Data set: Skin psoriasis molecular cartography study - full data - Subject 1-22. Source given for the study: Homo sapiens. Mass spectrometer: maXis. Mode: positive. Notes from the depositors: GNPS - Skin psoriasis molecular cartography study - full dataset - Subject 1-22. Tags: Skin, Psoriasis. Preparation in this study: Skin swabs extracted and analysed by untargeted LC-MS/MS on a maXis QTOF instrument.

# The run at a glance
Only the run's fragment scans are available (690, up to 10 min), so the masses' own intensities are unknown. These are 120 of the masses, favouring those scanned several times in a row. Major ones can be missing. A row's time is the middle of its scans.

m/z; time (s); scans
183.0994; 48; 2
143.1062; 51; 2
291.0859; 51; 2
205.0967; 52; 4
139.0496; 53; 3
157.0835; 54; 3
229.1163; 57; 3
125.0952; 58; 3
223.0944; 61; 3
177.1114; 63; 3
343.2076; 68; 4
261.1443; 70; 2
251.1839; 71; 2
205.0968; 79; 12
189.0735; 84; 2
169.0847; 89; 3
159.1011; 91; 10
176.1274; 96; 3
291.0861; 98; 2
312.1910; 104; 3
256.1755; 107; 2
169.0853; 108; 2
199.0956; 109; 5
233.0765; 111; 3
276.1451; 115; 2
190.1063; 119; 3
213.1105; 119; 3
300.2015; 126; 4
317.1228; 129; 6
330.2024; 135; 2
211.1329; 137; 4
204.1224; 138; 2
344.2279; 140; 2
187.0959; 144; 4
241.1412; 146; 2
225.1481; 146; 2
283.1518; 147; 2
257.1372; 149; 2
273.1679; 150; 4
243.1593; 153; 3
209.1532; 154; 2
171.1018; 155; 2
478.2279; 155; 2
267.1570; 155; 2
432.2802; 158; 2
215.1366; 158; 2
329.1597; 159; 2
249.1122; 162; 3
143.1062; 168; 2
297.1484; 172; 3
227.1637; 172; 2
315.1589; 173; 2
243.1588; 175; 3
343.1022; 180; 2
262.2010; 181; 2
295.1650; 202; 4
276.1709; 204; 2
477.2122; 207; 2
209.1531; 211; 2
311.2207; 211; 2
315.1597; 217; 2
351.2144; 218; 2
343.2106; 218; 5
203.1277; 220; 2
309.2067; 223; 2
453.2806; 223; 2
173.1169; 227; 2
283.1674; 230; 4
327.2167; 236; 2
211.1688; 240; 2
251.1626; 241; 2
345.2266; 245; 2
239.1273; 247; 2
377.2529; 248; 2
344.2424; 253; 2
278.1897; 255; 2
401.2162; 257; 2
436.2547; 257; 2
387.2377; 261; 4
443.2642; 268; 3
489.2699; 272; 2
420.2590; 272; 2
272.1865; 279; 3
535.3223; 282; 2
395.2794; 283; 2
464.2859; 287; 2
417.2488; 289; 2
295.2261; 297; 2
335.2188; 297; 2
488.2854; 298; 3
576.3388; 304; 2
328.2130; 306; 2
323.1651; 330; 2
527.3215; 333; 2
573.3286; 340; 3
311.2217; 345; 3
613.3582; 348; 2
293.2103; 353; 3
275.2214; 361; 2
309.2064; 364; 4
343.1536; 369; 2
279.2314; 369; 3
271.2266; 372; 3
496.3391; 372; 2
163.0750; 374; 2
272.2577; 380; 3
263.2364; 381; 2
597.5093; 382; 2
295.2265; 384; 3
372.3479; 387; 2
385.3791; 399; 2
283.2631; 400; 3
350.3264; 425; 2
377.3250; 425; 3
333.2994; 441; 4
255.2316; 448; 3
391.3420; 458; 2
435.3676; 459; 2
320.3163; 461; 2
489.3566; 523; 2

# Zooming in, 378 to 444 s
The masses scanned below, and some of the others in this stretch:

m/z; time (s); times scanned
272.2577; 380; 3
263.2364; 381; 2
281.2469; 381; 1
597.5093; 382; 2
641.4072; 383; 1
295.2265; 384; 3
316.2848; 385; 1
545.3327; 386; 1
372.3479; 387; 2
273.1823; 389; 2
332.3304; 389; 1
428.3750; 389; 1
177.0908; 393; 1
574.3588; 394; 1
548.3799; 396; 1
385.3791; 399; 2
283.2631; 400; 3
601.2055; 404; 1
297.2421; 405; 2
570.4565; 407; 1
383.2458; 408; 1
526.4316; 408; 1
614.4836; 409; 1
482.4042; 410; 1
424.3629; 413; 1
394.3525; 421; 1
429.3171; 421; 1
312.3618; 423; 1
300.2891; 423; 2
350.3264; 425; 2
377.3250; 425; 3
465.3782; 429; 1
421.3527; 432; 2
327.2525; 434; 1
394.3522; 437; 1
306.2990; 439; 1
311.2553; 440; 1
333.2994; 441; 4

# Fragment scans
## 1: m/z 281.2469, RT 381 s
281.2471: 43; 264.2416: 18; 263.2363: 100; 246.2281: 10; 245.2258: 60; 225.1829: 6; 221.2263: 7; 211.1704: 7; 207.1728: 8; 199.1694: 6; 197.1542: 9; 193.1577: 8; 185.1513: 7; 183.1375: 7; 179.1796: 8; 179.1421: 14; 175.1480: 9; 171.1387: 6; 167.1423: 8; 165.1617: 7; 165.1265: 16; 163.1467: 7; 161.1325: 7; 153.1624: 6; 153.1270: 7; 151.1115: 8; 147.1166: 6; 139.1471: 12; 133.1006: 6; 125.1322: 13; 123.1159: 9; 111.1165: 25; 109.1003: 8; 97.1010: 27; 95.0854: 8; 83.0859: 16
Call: Assigned product ions: 263.2363 C18H31O+, 245.2258 C18H29+, 165.1265 C11H17O+, 111.1165 C8H15+, 97.1010 C7H13+, 83.0859 C6H11+. Ion formula C18H33O2+; adduct and structure open. Confidence 1.00. Class: Fatty Acyls.

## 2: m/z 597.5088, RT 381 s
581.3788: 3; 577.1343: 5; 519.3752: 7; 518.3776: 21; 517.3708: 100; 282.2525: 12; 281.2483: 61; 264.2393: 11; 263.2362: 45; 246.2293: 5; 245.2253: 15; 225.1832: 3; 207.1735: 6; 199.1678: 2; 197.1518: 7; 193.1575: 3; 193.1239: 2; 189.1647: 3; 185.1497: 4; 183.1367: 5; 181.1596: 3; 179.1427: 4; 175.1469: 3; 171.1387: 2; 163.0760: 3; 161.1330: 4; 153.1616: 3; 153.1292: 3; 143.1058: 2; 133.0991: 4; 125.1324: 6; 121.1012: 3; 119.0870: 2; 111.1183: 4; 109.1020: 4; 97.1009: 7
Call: Fragment formulas: 281.2483 C18H33O2+, 263.2362 C18H31O+, 245.2253 C18H29+. Tentative composition C36H69O6+. Much of the strong signal is not assigned to this ion.

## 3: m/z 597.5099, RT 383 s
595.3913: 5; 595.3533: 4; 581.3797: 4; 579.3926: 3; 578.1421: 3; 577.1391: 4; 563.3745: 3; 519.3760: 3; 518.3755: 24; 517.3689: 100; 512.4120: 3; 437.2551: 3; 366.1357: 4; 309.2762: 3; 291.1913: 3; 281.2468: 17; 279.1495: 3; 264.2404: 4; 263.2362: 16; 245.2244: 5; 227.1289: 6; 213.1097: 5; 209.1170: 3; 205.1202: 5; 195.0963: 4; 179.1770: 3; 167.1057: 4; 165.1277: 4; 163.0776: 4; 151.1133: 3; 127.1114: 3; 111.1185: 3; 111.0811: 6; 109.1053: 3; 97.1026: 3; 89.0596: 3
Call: Tentative composition C36H69O6+. This scan alone may not settle the call. Much of the strong signal is not assigned to this ion.

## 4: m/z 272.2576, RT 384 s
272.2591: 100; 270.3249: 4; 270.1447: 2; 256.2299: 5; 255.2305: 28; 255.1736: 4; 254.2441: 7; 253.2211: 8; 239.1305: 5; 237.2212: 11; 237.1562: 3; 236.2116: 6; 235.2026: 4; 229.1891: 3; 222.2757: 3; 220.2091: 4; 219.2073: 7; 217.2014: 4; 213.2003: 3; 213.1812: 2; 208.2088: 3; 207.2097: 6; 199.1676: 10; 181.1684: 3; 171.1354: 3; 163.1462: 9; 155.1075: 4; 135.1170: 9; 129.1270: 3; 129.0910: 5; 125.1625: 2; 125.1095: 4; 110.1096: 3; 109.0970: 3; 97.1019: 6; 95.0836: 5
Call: Losses from the precursor: NH3 to 255.2305, H2O + NH3 to 237.2212. Ion formula C16H34NO2+; adduct and structure open.

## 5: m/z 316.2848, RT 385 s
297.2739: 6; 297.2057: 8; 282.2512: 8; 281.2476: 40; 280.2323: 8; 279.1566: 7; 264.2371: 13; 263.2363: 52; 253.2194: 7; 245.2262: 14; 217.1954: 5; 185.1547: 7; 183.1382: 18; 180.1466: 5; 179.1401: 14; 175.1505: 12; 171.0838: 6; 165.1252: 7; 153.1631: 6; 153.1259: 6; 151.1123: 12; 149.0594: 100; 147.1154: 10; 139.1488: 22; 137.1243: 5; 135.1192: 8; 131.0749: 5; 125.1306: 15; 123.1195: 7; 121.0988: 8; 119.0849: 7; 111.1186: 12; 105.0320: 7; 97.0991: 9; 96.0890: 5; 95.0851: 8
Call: Losses from the precursor: H2O + NH3 to 281.2476. Peaks explained: 281.2476 C18H33O2+, 263.2363 C18H31O+, 245.2262 C18H29+, 139.1488 C10H19+. C18H38NO3+; most likely C18H34O3 as [M+NH4]+. No structure assigned.

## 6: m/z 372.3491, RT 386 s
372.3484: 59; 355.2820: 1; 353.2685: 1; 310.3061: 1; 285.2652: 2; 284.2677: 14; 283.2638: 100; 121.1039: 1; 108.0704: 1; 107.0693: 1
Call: Tentatively 2-hexadecanoyloxyethyl-(2-hydroxyethyl)-dimethylazanium, CCCCCCCCCCCCCCCC(=O)OCC[N+](C)(C)CCO or a related isomer (C22H46NO3, [M]+). Confidence 0.63. Class: Organonitrogen compounds.

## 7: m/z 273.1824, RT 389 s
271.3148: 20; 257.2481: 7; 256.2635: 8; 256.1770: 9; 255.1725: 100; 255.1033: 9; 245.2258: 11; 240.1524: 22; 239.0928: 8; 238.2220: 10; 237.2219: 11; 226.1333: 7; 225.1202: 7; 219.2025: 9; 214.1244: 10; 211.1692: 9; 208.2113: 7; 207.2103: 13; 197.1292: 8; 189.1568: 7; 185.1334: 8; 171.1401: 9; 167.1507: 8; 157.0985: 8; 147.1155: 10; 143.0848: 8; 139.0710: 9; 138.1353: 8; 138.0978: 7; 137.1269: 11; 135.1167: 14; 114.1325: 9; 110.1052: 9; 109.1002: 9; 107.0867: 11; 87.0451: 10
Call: Losses from the precursor: H2O to 255.1725. By mass alone: 135.1167 C10H15+, 107.0867 C8H11+, 87.0451 C4H7O2+. No confident formula. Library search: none.

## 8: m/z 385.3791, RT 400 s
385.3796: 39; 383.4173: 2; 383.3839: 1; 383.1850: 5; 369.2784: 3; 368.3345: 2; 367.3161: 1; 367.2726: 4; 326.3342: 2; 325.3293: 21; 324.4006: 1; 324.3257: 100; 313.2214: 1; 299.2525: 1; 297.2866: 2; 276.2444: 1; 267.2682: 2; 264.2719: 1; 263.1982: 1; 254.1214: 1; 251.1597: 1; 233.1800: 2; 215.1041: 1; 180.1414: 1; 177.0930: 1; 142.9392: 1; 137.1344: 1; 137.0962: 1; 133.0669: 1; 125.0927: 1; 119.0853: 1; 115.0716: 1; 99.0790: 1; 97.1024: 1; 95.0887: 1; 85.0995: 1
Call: Tentative composition C23H49N2O2+. This scan alone may not settle the call. Confidence 0.71.
Structure candidates for C23H48N2O2 [M+H]+, most likely first:
N,N-dimethyl-3-(octadecanoylamino)propan-1-amine oxide, CCCCCCCCCCCCCCCCCC(=O)NCCC[N+](C)(C)[O-] 0.31
none of these 0.69

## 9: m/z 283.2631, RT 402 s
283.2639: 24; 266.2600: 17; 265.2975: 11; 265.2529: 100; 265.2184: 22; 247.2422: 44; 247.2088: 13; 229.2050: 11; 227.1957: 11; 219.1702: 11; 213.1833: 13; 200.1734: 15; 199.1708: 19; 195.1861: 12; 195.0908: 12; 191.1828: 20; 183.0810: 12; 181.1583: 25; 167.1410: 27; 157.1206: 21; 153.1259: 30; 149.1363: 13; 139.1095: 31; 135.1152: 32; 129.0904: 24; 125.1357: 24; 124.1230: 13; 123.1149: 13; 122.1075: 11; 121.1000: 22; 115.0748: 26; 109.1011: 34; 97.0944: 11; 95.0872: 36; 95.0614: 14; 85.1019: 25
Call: Losses from the precursor: H2O to 265.2529, 2 H2O to 247.2422. Fragment formulas: 265.2529 C18H33O+, 247.2422 C18H31+. C18H35O2+; most likely C18H34O2 as [M+H]+. No structure assigned.

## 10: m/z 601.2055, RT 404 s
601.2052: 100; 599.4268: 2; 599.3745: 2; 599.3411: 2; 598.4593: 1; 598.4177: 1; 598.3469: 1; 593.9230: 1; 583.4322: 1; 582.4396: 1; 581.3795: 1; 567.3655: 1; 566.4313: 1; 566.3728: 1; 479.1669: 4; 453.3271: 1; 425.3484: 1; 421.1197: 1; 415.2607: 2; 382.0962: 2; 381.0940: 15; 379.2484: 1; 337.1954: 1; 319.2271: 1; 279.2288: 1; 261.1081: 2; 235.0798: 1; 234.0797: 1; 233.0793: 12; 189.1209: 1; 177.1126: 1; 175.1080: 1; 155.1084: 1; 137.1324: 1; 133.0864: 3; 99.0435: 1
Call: By mass alone: 137.1324 C10H17+, 133.0864 C6H13O3+. Often a marker: 133.0864 (polyethylene glycol unit); isomers are possible. No confident formula. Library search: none.

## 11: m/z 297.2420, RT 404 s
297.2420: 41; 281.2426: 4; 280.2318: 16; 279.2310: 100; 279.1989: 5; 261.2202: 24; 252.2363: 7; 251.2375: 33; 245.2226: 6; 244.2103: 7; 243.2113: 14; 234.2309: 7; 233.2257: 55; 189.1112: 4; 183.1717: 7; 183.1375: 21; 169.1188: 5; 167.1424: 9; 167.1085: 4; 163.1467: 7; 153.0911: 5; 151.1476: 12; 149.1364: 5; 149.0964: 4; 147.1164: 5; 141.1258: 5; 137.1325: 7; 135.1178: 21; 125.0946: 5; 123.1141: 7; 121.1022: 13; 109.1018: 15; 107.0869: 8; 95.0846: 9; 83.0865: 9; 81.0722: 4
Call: Assigned ions: 279.2310 C18H31O2+, 233.2257 C17H29+. Ion formula C18H33O3+; adduct and structure open. Confidence 1.00.

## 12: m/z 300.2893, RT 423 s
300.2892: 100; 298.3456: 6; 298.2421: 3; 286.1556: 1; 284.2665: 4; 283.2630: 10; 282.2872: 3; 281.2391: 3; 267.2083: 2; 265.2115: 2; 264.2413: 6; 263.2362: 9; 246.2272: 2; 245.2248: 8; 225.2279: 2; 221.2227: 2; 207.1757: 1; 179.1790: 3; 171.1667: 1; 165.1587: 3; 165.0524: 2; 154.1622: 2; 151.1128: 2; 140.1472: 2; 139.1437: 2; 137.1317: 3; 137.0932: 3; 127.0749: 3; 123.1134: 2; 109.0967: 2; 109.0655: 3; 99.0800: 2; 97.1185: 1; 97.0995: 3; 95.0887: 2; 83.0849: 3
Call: Losses from the precursor: NH3 to 283.2630. Ion formula C18H38NO2+; adduct and structure open.

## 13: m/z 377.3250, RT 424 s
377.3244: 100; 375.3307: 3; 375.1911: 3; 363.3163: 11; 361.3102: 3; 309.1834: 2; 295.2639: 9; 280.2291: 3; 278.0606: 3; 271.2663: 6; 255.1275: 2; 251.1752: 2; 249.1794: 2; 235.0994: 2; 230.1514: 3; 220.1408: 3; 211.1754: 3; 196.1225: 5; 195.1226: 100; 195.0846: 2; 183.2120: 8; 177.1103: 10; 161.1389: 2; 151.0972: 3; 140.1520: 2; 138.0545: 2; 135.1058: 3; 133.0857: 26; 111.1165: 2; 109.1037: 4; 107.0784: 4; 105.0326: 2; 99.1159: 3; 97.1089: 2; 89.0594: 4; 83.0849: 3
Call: Peaks explained: 295.2639 C19H35O2+, 195.1226 C8H19O5+, 183.2120 C13H27+. Tentatively 2-[2-[2-(2-tridecoxyethoxy)ethoxy]ethoxy]ethanol, CCCCCCCCCCCCCOCCOCCOCCOCCO or a related isomer (C21H44O5, [M+H]+). Confidence 0.51. Class: Organooxygen compounds.

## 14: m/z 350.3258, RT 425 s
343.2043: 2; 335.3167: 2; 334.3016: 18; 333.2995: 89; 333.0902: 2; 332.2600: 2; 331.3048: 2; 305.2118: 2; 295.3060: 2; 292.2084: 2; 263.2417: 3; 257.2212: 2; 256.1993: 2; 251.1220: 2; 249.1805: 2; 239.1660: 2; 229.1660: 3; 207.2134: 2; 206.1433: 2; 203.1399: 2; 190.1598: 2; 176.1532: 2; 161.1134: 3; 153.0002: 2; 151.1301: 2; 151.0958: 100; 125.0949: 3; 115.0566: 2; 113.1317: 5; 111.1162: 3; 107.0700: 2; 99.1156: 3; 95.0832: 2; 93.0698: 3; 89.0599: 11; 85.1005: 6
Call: Fragments: 333.2995 C19H41O4+, 151.0958 C6H15O4+, 85.1005 C6H13+. C19H44NO4+; most likely C19H40O4 as [M+NH4]+. No structure assigned. Confidence 0.95. Class: Organooxygen compounds.
Structure candidates for C19H40O4 [M+NH4]+, most likely first:
2-[2-(2-tridecoxyethoxy)ethoxy]ethanol, CCCCCCCCCCCCCOCCOCCOCCO 0.50
2-[2-[2-(11-methyldodecoxy)ethoxy]ethoxy]ethanol, CC(C)CCCCCCCCCCOCCOCCOCCO 0.08
none of these 0.42

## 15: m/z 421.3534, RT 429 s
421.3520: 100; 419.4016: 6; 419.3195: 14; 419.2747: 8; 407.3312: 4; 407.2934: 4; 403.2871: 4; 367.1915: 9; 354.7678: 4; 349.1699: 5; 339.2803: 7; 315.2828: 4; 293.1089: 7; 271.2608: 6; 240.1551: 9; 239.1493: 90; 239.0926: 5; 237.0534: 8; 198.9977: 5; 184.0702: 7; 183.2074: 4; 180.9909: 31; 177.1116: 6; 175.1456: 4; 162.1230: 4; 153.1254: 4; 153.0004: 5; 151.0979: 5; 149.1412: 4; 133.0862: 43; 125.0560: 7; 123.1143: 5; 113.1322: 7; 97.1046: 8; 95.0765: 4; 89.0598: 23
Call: Tentative composition C23H49O6+. Confidence 0.58.
Structure candidates for C23H48O6 [M+H]+, most likely first:
2-[2-[2-[2-(2-tridecoxyethoxy)ethoxy]ethoxy]ethoxy]ethanol, CCCCCCCCCCCCCOCCOCCOCCOCCOCCO 0.14
CCCCCCCOCCOCCOCCOCCOCCOCCCCCC 0.03
CCCCCCCCOCCOCCOCCOCCOCCOCCCCC 0.03
none of these 0.80

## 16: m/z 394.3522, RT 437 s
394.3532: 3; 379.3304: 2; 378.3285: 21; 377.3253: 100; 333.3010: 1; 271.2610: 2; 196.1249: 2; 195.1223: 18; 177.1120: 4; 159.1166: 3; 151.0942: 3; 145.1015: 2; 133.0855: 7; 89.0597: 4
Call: Assigned product ions: 377.3253 C21H45O5+, 195.1223 C8H19O5+. C21H48NO5+; most likely C21H44O5 as [M+NH4]+. No structure assigned. Confidence 0.90. Class: Organooxygen compounds.
Structure candidates for C21H44O5 [M+NH4]+, most likely first:
2-[2-[2-(2-tridecoxyethoxy)ethoxy]ethoxy]ethanol, CCCCCCCCCCCCCOCCOCCOCCOCCO 0.25
2-[2-[2-[2-(11-methyldodecoxy)ethoxy]ethoxy]ethoxy]ethanol, CC(C)CCCCCCCCCCOCCOCCOCCOCCO 0.03
none of these 0.72

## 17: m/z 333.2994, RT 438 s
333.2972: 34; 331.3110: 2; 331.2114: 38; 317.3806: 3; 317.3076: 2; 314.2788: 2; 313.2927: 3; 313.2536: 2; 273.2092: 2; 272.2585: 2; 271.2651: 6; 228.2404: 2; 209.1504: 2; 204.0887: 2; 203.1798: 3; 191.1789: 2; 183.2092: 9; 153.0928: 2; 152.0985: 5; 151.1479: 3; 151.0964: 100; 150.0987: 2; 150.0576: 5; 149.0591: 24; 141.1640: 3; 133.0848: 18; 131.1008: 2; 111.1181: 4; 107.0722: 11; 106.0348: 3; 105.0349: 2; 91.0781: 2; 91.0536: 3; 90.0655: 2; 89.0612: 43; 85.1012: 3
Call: Tentatively 2-[2-(2-tridecoxyethoxy)ethoxy]ethanol, CCCCCCCCCCCCCOCCOCCOCCO or a related isomer (C19H40O4, [M+H]+). Confidence 0.51. Class: Organooxygen compounds.
Structure candidates for C19H40O4 [M+H]+, most likely first:
2-[2-(2-tridecoxyethoxy)ethoxy]ethanol, CCCCCCCCCCCCCOCCOCCOCCO 0.41
none of these 0.59

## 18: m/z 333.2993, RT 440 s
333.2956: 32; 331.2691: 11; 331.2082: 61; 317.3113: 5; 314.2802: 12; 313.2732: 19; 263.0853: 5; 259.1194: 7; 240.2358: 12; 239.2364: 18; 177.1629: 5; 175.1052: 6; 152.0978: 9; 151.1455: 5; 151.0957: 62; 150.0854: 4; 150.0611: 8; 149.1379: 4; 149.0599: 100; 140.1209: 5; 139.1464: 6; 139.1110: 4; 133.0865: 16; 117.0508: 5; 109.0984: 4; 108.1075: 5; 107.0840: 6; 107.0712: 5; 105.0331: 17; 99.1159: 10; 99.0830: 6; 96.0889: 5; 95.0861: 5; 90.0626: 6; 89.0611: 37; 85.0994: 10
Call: Tentative composition C19H41O4+. This scan alone may not settle the call.

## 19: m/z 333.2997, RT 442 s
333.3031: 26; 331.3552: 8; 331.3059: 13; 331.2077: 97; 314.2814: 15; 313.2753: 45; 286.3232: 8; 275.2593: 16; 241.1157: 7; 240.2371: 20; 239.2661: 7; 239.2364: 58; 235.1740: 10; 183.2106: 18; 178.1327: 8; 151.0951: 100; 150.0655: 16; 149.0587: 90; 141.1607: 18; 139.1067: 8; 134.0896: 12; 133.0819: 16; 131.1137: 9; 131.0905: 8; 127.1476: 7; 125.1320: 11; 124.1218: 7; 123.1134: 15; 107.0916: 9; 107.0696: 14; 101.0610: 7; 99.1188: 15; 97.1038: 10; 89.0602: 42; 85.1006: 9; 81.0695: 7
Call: Tentative composition C19H41O4+.

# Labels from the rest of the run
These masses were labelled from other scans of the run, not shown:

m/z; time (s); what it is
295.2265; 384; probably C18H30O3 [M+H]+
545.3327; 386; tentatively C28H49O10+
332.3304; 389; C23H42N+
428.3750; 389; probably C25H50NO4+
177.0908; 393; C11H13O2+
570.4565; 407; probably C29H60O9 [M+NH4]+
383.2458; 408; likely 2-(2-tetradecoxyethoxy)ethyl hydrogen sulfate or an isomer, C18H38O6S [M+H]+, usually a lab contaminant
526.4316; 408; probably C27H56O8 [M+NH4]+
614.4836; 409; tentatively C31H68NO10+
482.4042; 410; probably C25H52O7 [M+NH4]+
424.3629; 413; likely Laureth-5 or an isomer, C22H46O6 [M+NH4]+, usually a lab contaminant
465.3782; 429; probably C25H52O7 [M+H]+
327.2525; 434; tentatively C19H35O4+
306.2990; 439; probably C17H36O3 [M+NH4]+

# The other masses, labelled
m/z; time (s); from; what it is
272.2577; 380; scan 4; probably C16H34NO2+
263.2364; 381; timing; probably [M+H-2H2O]+ of the molecule that gives 316.2848 (C18H34O3)
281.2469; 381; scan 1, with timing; probably [M+H-H2O]+ of the molecule that gives 316.2848 (C18H34O3)
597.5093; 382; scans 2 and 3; tentatively C36H69O6+ (the spectrum may be mixed)
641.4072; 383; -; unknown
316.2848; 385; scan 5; probably C18H34O3 [M+NH4]+
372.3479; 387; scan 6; tentatively 2-hexadecanoyloxyethyl-(2-hydroxyethyl)-dimethylazanium or an isomer, C22H46NO3 [M]+
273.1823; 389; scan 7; unknown
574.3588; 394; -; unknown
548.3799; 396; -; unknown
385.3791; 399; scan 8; tentatively C23H49N2O2+
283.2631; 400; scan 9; probably C18H34O2 [M+H]+
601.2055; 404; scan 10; unknown
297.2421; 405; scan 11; C18H33O3+
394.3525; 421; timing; probably [M+NH4]+ of the molecule that gives 377.3250 (C21H44O5), usually a lab contaminant
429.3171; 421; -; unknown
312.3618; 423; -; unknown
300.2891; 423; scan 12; probably C18H38NO2+
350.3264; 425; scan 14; probably C19H40O4 [M+NH4]+
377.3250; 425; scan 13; tentatively 2-[2-[2-(2-tridecoxyethoxy)ethoxy]ethoxy]ethanol or an isomer, C21H44O5 [M+H]+, usually a lab contaminant
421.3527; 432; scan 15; tentatively C23H49O6+
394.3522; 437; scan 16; probably C21H44O5 [M+NH4]+
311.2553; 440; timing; probably [M+Na]+ of the molecule that gives 306.2990 (C17H36O3)
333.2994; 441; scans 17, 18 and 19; tentatively 2-[2-(2-tridecoxyethoxy)ethoxy]ethanol or an isomer, C19H40O4 [M+H]+, usually a lab contaminant

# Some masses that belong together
- At 385 s, 3 masses probably come from one molecule, C18H34O3: 316.2848 [M+NH4]+, 281.2469 [M+H-H2O]+ and 263.2364 [M+H-2H2O]+.
- At 425 s, 2 masses probably come from one molecule, tentatively 2-[2-[2-(2-tridecoxyethoxy)ethoxy]ethoxy]ethanol or an isomer (C21H44O5), usually a lab contaminant: 377.3250 [M+H]+ and 394.3525 [M+NH4]+.
- At 439 s, 2 masses probably come from one molecule, C17H36O3: 306.2990 [M+NH4]+ and 311.2553 [M+Na]+.